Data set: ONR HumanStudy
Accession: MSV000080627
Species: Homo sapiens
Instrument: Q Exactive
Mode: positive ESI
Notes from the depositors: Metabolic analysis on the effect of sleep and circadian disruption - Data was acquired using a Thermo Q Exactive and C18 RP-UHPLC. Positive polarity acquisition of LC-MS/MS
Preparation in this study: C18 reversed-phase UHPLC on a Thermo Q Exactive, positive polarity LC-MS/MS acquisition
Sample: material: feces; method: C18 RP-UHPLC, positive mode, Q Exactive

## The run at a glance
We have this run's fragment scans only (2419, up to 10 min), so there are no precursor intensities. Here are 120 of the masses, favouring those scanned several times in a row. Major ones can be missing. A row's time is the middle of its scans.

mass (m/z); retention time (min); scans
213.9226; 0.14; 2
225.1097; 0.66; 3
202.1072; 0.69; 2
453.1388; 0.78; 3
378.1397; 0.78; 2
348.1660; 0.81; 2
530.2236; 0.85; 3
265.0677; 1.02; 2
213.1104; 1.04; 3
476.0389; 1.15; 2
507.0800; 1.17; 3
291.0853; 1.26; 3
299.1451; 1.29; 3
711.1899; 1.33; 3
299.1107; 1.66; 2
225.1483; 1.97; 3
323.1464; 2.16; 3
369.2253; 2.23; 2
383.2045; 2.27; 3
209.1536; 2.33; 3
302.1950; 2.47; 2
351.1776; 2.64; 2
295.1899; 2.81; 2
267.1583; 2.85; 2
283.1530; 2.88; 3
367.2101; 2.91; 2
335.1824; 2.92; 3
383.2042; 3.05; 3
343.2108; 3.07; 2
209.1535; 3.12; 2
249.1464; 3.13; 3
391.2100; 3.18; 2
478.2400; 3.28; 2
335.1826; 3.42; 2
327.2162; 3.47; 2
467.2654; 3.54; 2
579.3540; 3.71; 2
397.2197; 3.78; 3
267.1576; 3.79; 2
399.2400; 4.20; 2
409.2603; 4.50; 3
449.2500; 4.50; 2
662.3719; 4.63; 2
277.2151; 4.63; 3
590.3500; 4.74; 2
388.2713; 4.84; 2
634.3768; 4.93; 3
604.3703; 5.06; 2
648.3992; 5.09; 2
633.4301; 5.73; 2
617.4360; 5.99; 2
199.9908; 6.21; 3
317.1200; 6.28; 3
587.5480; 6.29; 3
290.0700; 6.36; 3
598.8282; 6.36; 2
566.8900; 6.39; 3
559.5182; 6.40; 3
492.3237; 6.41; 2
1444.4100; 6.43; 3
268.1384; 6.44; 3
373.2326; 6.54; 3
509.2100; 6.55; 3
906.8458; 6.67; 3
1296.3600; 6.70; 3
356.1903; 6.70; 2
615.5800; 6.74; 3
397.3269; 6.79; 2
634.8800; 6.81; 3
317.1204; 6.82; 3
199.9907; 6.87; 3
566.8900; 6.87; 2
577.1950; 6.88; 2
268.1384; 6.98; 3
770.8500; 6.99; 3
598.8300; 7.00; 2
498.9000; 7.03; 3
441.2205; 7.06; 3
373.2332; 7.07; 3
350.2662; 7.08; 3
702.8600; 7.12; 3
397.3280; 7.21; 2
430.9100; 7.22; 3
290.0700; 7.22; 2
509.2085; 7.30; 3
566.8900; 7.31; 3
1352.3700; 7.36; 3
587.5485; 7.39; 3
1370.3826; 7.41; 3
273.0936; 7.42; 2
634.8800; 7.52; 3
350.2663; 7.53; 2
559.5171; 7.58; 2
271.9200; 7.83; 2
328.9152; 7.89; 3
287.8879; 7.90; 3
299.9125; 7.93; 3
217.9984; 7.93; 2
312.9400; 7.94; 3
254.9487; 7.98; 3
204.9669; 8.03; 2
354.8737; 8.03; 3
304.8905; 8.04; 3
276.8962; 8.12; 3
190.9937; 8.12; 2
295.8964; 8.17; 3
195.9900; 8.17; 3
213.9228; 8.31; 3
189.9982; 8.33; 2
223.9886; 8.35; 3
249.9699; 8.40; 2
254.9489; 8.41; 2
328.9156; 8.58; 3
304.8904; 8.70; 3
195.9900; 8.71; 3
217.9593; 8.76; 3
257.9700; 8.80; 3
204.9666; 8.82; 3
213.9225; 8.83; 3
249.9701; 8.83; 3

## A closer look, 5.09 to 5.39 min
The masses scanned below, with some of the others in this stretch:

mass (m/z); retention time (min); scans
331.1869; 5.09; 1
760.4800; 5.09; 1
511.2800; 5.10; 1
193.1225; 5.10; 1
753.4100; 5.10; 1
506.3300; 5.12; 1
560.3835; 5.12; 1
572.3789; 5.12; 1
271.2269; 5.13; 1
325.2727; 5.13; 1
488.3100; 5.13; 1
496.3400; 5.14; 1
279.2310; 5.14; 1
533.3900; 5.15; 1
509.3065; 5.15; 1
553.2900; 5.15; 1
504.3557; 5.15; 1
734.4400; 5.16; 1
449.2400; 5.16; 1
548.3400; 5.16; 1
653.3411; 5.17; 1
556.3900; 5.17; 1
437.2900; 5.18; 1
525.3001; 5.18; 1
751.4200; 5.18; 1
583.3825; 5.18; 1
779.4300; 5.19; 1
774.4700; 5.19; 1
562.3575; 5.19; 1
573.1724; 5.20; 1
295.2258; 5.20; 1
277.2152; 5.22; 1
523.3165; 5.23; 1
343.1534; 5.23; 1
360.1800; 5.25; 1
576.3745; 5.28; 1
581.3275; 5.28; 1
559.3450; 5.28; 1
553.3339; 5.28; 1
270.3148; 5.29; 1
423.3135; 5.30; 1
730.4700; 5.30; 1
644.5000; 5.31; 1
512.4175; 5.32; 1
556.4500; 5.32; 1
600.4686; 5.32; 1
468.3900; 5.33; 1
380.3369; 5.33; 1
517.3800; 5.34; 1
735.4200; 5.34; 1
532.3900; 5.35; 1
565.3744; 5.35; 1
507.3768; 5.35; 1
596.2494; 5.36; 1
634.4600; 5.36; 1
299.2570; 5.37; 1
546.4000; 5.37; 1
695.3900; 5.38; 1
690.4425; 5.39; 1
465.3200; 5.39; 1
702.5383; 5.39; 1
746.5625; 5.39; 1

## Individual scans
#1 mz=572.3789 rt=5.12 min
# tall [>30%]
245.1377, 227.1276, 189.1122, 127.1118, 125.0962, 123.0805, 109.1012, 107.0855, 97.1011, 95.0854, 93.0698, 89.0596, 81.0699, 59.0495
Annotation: By mass alone: 109.1012 C8H13+, 107.0855 C8H11+, 97.1011 C7H13+, 95.0854 C7H11+, 93.0698 C7H9+, 89.0596 C4H9O2+, 81.0699 C6H9+, 59.0495 C3H7O+. Often a marker: 89.0596 (polyethylene glycol unit); isomers are possible. Formula candidates: C30H54NO9+ 0.42.

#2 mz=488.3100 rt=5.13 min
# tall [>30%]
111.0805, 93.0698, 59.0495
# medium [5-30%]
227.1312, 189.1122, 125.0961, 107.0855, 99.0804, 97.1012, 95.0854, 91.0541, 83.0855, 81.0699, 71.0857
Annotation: By mass alone: 107.0855 C8H11+, 97.1012 C7H13+, 95.0854 C7H11+, 93.0698 C7H9+, 91.0541 C7H7+, 83.0855 C6H11+, 81.0699 C6H9+, 71.0857 C5H11+, 59.0495 C3H7O+. Often a marker: 91.0541 (benzyl or tropylium); isomers are possible.

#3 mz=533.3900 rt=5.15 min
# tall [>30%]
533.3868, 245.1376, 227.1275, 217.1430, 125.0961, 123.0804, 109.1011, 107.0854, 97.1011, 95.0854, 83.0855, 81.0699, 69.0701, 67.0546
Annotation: By mass alone: 109.1011 C8H13+, 107.0854 C8H11+, 97.1011 C7H13+, 95.0854 C7H11+, 83.0855 C6H11+, 81.0699 C6H9+, 69.0701 C5H9+, 67.0546 C5H7+.

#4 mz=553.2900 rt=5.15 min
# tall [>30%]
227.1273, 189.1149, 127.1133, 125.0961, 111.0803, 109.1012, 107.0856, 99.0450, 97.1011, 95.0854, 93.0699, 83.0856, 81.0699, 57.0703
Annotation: By mass alone: 109.1012 C8H13+, 107.0856 C8H11+, 99.0450 C5H7O2+, 97.1011 C7H13+, 95.0854 C7H11+, 93.0699 C7H9+, 83.0856 C6H11+, 81.0699 C6H9+, 57.0703 C4H9+.

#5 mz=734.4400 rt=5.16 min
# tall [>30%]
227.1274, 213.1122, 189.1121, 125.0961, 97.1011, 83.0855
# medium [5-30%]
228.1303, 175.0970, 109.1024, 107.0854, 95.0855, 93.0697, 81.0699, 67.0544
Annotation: By mass alone: 107.0854 C8H11+, 97.1011 C7H13+, 95.0855 C7H11+, 93.0697 C7H9+, 83.0855 C6H11+, 81.0699 C6H9+, 67.0544 C5H7+. Formula candidates: C47H60NO6+ 0.10.

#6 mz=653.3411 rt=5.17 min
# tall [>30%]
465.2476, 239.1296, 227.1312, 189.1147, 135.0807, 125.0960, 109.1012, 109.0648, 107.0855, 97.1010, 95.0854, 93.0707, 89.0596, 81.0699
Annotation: By mass alone: 109.1012 C8H13+, 107.0855 C8H11+, 97.1010 C7H13+, 95.0854 C7H11+, 93.0707 C7H9+, 89.0596 C4H9O2+, 81.0699 C6H9+. Often a marker: 89.0596 (polyethylene glycol unit); isomers are possible.

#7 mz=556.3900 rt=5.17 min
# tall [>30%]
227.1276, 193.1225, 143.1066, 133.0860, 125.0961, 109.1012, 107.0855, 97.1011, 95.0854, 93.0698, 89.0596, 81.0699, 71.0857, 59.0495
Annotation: By mass alone: 109.1012 C8H13+, 107.0855 C8H11+, 97.1011 C7H13+, 95.0854 C7H11+, 93.0698 C7H9+, 89.0596 C4H9O2+, 81.0699 C6H9+, 71.0857 C5H11+, 59.0495 C3H7O+. Often a marker: 89.0596 (polyethylene glycol unit); isomers are possible.

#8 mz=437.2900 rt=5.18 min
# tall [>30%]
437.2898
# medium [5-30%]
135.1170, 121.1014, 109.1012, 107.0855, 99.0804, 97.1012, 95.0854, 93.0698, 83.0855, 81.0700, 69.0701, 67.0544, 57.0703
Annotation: Tentative composition C25H41O6+. Estimated probability 0.82.
Peaks:
m/z 57.0703 C4H9+
m/z 67.0544 C5H7+
m/z 69.0701 C5H9+
m/z 81.0700 C6H9+
m/z 83.0855 C6H11+
m/z 93.0698 C7H9+
m/z 95.0854 C7H11+
m/z 97.1012 C7H13+
m/z 99.0804 C6H11O+
m/z 107.0855 C8H11+
m/z 109.1012 C8H13+
m/z 135.1170 C10H15+
m/z 437.2898 precursor

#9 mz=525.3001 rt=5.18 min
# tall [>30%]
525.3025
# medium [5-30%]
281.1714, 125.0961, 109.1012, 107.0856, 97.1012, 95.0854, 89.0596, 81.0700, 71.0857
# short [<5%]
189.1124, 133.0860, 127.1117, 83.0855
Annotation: By mass alone: 109.1012 C8H13+, 107.0856 C8H11+, 97.1012 C7H13+, 95.0854 C7H11+, 89.0596 C4H9O2+, 83.0855 C6H11+, 81.0700 C6H9+, 71.0857 C5H11+. Often a marker: 89.0596 (polyethylene glycol unit); isomers are possible. Formula candidates: C27H45N2O6S+ 0.24.

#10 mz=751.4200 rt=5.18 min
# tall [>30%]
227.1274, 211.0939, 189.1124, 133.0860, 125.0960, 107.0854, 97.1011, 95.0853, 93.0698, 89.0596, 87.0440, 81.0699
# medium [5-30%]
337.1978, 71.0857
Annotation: By mass alone: 107.0854 C8H11+, 97.1011 C7H13+, 95.0853 C7H11+, 93.0698 C7H9+, 89.0596 C4H9O2+, 87.0440 C4H7O2+, 81.0699 C6H9+, 71.0857 C5H11+. Often a marker: 89.0596 (polyethylene glycol unit); isomers are possible.

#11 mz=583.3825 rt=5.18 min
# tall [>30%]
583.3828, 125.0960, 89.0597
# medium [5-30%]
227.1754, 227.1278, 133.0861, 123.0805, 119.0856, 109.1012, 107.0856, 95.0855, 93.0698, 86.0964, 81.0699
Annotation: By mass alone: 119.0856 C9H11+, 109.1012 C8H13+, 107.0856 C8H11+, 95.0855 C7H11+, 93.0698 C7H9+, 89.0597 C4H9O2+, 86.0964 C5H12N+, 81.0699 C6H9+. Often a marker: 89.0597 (polyethylene glycol unit), 86.0964 (leucine or isoleucine immonium); isomers are possible.

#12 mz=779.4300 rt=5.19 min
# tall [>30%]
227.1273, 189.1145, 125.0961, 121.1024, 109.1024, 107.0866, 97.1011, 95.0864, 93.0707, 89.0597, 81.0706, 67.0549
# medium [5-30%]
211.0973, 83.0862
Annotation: By mass alone: 107.0866 C8H11+, 97.1011 C7H13+, 95.0864 C7H11+, 93.0707 C7H9+, 89.0597 C4H9O2+, 83.0862 C6H11+, 81.0706 C6H9+, 67.0549 C5H7+. Often a marker: 89.0597 (polyethylene glycol unit); isomers are possible.

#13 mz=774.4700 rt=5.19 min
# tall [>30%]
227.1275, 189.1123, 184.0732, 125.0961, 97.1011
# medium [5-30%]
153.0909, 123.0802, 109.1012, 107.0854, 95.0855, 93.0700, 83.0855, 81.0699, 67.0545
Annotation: By mass alone: 109.1012 C8H13+, 107.0854 C8H11+, 97.1011 C7H13+, 95.0855 C7H11+, 93.0700 C7H9+, 83.0855 C6H11+, 81.0699 C6H9+, 67.0545 C5H7+.

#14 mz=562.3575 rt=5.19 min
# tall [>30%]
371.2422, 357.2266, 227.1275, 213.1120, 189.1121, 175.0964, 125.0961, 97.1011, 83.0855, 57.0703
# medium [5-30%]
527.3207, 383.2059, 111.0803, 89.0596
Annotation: Tentative composition C28H52NO10+.
Peaks:
m/z 57.0703 C4H9+
m/z 83.0855 C6H11+
m/z 89.0596 C4H9O2+
m/z 97.1011 C7H13+
m/z 111.0803 C7H11O+
m/z 175.0964 C8H15O4+
m/z 189.1121 C9H17O4+
m/z 213.1120 C11H17O4+
m/z 227.1275 C12H19O4+
m/z 357.2266 C19H33O6+
m/z 371.2422 C20H35O6+ (loss of C8H17NO4)
m/z 527.3207 C28H47O9+ (loss of H2O + NH3)

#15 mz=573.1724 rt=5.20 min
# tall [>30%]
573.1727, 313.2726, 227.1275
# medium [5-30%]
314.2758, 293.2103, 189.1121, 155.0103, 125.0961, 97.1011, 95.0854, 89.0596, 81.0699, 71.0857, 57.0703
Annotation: C30H30NaO10+; most likely C30H30O10 as [M+Na]+. No structure assigned. This ion alone may not settle the call. Estimated probability 0.74.
Peaks:
m/z 57.0703 C4H9+
m/z 71.0857 C5H11+
m/z 81.0699 C6H9+
m/z 89.0596 C4H9O2+
m/z 95.0854 C7H11+
m/z 97.1011 C7H13+
m/z 189.1121 C9H17O4+
m/z 227.1275 C12H19O4+
m/z 573.1727 precursor

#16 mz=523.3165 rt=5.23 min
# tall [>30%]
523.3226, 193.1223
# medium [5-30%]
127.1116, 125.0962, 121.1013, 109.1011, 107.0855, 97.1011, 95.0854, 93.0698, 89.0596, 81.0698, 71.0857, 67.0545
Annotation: By mass alone: 109.1011 C8H13+, 107.0855 C8H11+, 97.1011 C7H13+, 95.0854 C7H11+, 93.0698 C7H9+, 89.0596 C4H9O2+, 81.0698 C6H9+, 71.0857 C5H11+, 67.0545 C5H7+. Often a marker: 89.0596 (polyethylene glycol unit); isomers are possible.

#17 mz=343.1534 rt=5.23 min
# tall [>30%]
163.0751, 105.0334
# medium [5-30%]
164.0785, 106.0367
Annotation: Tentatively Di(propylene glycol) dibenzoate, CC(COCC(C)OC(=O)c1ccccc1)OC(=O)c1ccccc1 (C20H22O5, [M+H]+). Estimated probability 0.61. Class: Benzene and substituted derivatives.
Ranked candidates for C20H22O5 [M+H]+:
Di(propylene glycol) dibenzoate, CC(COCC(C)OC(=O)c1ccccc1)OC(=O)c1ccccc1 61%
2-(2-benzoyloxypropoxy)propyl benzoate, CC(COC(=O)c1ccccc1)OCC(C)OC(=O)c1ccccc1 11%
3-(3-benzoyloxypropoxy)propyl benzoate, O=C(OCCCOCCCOC(=O)c1ccccc1)c1ccccc1 10%
2-(1-benzoyloxypropan-2-yloxy)propyl benzoate, CC(COC(=O)c1ccccc1)OC(C)COC(=O)c1ccccc1 9%
not listed 9%
Peaks:
m/z 105.0334 C7H5O+
m/z 163.0751 C10H11O2+ (loss of C10H12O3)

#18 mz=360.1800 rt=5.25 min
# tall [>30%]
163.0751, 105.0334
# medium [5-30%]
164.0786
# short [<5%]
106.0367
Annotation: Elutes with scan 17, and together they fit one molecule, C20H22O5, as [M+H]+ there and [M+NH4]+ here. Tentatively Di(propylene glycol) dibenzoate, CC(COCC(C)OC(=O)c1ccccc1)OC(=O)c1ccccc1 (C20H22O5, [M+NH4]+). Estimated probability 0.63. Class: Benzene and substituted derivatives.
Ranked candidates for C20H22O5 [M+NH4]+:
Di(propylene glycol) dibenzoate, CC(COCC(C)OC(=O)c1ccccc1)OC(=O)c1ccccc1 63%
2-(2-benzoyloxypropoxy)propyl benzoate, CC(COC(=O)c1ccccc1)OCC(C)OC(=O)c1ccccc1 14%
2-(1-benzoyloxypropan-2-yloxy)propyl benzoate, CC(COC(=O)c1ccccc1)OC(C)COC(=O)c1ccccc1 6%
3-(3-benzoyloxypropoxy)propyl benzoate, O=C(OCCCOCCCOC(=O)c1ccccc1)c1ccccc1 4%
not listed 13%
Peaks:
m/z 105.0334 C7H5O+
m/z 163.0751 C10H11O2+ (loss of C10H15NO3)

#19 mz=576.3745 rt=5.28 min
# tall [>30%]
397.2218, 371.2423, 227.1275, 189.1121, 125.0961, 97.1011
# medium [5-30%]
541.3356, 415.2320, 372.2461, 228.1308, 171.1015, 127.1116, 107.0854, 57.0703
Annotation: Tentative composition C29H54NO10+.
Peaks:
m/z 57.0703 C4H9+
m/z 97.1011 C7H13+
m/z 107.0854 C8H11+
m/z 127.1116 C8H15O+
m/z 171.1015 C9H15O3+
m/z 189.1121 C9H17O4+
m/z 227.1275 C12H19O4+
m/z 371.2423 C20H35O6+
m/z 415.2320 C21H35O8+ (loss of C8H19NO2)
m/z 541.3356 C29H49O9+ (loss of H2O + NH3)

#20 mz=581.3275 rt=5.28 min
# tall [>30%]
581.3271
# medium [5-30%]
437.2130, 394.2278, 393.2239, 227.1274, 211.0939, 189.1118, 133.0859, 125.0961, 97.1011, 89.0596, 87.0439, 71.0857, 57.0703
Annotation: Tentative composition C29H50NaO10+.
Peaks:
m/z 57.0703 C4H9+
m/z 71.0857 C5H11+
m/z 87.0439 C4H7O2+
m/z 89.0596 C4H9O2+
m/z 97.1011 C7H13+
m/z 133.0859 C6H13O3+
m/z 189.1118 C9H17O4+
m/z 211.0939 C9H16NaO4+
m/z 227.1274 C12H19O4+
m/z 393.2239 C20H34NaO6+ (loss of C9H16O4)
m/z 437.2130 C21H34NaO8+ (loss of C8H16O2)
m/z 581.3271 precursor

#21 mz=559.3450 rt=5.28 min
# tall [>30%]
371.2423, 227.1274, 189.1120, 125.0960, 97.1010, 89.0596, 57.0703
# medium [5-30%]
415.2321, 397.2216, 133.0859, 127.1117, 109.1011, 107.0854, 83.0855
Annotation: Tentative composition C29H51O10+.
Peaks:
m/z 57.0703 C4H9+
m/z 83.0855 C6H11+
m/z 89.0596 C4H9O2+
m/z 97.1010 C7H13+
m/z 107.0854 C8H11+
m/z 109.1011 C8H13+
m/z 127.1117 C8H15O+
m/z 133.0859 C6H13O3+
m/z 189.1120 C9H17O4+
m/z 227.1274 C12H19O4+
m/z 371.2423 C20H35O6+ (loss of C9H16O4)
m/z 397.2216 C21H33O7+ (loss of C8H18O3)
m/z 415.2321 C21H35O8+ (loss of C8H16O2)

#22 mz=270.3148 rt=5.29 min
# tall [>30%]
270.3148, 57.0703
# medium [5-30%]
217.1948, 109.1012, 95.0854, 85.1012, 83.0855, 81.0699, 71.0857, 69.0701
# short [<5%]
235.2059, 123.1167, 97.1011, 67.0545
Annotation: Tentative composition C18H40N+. A better scan would help confirm this. Estimated probability 0.75.
Peaks:
m/z 57.0703 C4H9+
m/z 69.0701 C5H9+
m/z 71.0857 C5H11+ (loss of C13H29N)
m/z 83.0855 C6H11+
m/z 85.1012 C6H13+ (loss of C12H27N)
m/z 97.1011 C7H13+
m/z 270.3148 precursor

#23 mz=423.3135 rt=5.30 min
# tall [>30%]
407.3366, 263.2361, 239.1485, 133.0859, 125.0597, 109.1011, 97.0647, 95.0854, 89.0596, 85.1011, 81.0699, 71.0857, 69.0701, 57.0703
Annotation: Tentative composition C25H43O5+. A better scan would help confirm this. Estimated probability 0.90.
Peaks:
m/z 57.0703 C4H9+
m/z 69.0701 C5H9+
m/z 71.0857 C5H11+
m/z 81.0699 C6H9+
m/z 85.1011 C6H13+
m/z 95.0854 C7H11+
m/z 97.0647 C6H9O+
m/z 109.1011 C8H13+
m/z 125.0597 C7H9O2+
m/z 263.2361 C18H31O+ (loss of C7H12O4)

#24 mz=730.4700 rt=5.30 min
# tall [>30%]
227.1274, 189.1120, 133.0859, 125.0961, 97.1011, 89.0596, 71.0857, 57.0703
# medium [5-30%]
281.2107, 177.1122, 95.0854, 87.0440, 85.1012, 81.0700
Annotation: Tentative composition C36H69NNaO12+. This ion alone may not settle the call. Estimated probability 0.53.
Peaks:
m/z 57.0703 C4H9+
m/z 71.0857 C5H11+
m/z 81.0700 C6H9+
m/z 85.1012 C6H13+
m/z 87.0440 C4H7O2+
m/z 89.0596 C4H9O2+
m/z 95.0854 C7H11+
m/z 97.1011 C7H13+
m/z 133.0859 C6H13O3+
m/z 177.1122 C8H17O4+
m/z 189.1120 C9H17O4+
m/z 227.1274 C12H19O4+

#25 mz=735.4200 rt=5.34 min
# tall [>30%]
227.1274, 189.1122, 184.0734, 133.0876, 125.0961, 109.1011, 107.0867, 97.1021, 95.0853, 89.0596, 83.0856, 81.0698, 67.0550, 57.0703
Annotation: By mass alone: 109.1011 C8H13+, 97.1021 C7H13+, 95.0853 C7H11+, 89.0596 C4H9O2+, 83.0856 C6H11+, 81.0698 C6H9+, 67.0550 C5H7+, 57.0703 C4H9+. Often a marker: 89.0596 (polyethylene glycol unit); isomers are possible.

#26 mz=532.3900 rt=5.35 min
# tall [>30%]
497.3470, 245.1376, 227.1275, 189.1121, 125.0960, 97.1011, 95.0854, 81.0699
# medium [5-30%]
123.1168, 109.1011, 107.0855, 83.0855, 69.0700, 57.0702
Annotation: By mass alone: 123.1168 C9H15+, 109.1011 C8H13+, 107.0855 C8H11+, 97.1011 C7H13+, 95.0854 C7H11+, 83.0855 C6H11+, 81.0699 C6H9+, 69.0700 C5H9+, 57.0702 C4H9+.

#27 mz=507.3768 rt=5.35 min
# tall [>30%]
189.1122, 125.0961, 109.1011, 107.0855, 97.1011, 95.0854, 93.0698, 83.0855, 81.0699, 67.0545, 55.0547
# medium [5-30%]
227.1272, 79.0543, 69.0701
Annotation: By mass alone: 109.1011 C8H13+, 107.0855 C8H11+, 97.1011 C7H13+, 95.0854 C7H11+, 93.0698 C7H9+, 83.0855 C6H11+, 81.0699 C6H9+, 79.0543 C6H7+, 69.0701 C5H9+, 67.0545 C5H7+, 55.0547 C4H7+.

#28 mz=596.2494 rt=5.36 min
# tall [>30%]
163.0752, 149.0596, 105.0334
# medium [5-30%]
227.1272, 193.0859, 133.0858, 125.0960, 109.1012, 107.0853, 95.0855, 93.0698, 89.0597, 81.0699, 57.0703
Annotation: C32H38NO10+; most likely C32H34O10 as [M+NH4]+. No structure assigned. A better scan would help confirm this. Estimated probability 0.84.
Peaks:
m/z 57.0703 C4H9+
m/z 81.0699 C6H9+
m/z 89.0597 C4H9O2+
m/z 93.0698 C7H9+
m/z 95.0855 C7H11+
m/z 105.0334 C7H5O+
m/z 107.0853 C8H11+
m/z 109.1012 C8H13+
m/z 133.0858 C6H13O3+
m/z 149.0596 C9H9O2+
m/z 163.0752 C10H11O2+
m/z 193.0859 C11H13O3+
m/z 227.1272 C12H19O4+

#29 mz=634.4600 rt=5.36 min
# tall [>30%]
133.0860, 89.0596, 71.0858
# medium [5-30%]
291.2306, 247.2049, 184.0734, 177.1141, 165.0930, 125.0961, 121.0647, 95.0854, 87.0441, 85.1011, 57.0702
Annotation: By mass alone: 95.0854 C7H11+, 89.0596 C4H9O2+, 87.0441 C4H7O2+, 85.1011 C6H13+, 71.0858 C5H11+, 57.0702 C4H9+. Often a marker: 89.0596 (polyethylene glycol unit); isomers are possible.

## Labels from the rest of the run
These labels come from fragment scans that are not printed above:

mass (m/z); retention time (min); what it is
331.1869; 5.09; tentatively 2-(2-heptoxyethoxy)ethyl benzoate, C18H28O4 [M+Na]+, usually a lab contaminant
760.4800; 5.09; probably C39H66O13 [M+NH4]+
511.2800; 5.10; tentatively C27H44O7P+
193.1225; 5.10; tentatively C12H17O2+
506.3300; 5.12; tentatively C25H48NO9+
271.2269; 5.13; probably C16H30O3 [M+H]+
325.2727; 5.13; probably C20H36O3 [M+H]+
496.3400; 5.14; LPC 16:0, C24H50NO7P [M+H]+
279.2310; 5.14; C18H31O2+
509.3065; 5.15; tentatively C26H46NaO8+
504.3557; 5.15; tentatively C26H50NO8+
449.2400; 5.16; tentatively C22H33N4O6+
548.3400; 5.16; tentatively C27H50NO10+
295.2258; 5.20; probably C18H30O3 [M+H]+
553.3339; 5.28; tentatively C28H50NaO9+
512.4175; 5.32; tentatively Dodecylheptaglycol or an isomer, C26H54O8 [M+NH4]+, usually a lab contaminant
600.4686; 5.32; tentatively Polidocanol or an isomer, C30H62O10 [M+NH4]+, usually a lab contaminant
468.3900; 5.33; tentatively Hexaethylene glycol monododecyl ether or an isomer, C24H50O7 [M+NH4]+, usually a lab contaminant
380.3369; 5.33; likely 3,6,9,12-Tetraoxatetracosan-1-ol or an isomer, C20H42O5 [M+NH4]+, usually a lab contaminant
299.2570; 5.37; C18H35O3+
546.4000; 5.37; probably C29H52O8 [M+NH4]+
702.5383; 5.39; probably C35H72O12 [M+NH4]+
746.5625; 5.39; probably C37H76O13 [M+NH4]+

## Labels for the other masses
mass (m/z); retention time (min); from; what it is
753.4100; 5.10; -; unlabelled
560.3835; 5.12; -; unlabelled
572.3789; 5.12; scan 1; unlabelled
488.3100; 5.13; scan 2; unlabelled
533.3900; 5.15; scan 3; unlabelled
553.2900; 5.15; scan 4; unlabelled
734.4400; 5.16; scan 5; unlabelled
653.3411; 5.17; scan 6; unlabelled
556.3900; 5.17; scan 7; unlabelled
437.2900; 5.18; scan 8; tentatively C25H41O6+
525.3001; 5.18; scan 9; unlabelled
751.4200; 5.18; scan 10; unlabelled
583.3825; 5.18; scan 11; unlabelled
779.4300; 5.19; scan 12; unlabelled
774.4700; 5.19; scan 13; unlabelled
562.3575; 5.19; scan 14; tentatively C28H52NO10+
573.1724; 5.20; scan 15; probably C30H30O10 [M+Na]+
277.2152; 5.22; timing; probably [M+H-H2O]+ of the molecule that gives 295.2258 (C18H30O3)
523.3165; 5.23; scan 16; unlabelled
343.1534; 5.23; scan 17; tentatively Di(propylene glycol) dibenzoate, C20H22O5 [M+H]+, usually a lab contaminant
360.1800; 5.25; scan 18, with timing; probably [M+NH4]+ of the molecule that gives 343.1534 (tentatively Di(propylene glycol) dibenzoate), usually a lab contaminant
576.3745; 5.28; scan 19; tentatively C29H54NO10+
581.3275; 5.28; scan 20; tentatively C29H50NaO10+
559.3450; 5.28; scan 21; tentatively C29H51O10+
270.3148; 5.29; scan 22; tentatively C18H40N+
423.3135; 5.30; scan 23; tentatively C25H43O5+
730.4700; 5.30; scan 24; tentatively C36H69NNaO12+
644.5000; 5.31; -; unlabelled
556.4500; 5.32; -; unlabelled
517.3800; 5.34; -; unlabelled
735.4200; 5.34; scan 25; unlabelled
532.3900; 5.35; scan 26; unlabelled
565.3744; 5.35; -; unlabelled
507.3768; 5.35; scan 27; unlabelled
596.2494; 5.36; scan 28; probably C32H34O10 [M+NH4]+
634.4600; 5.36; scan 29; unlabelled
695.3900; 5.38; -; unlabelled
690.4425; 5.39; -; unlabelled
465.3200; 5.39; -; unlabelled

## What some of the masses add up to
- At 5.20 min, 2 masses probably come from one molecule, C18H30O3: 295.2258 [M+H]+ and 277.2152 [M+H-H2O]+.
- At 5.23 min, 2 masses probably come from one molecule, tentatively Di(propylene glycol) dibenzoate (C20H22O5), usually a lab contaminant: 343.1534 [M+H]+ and 360.1800 [M+NH4]+.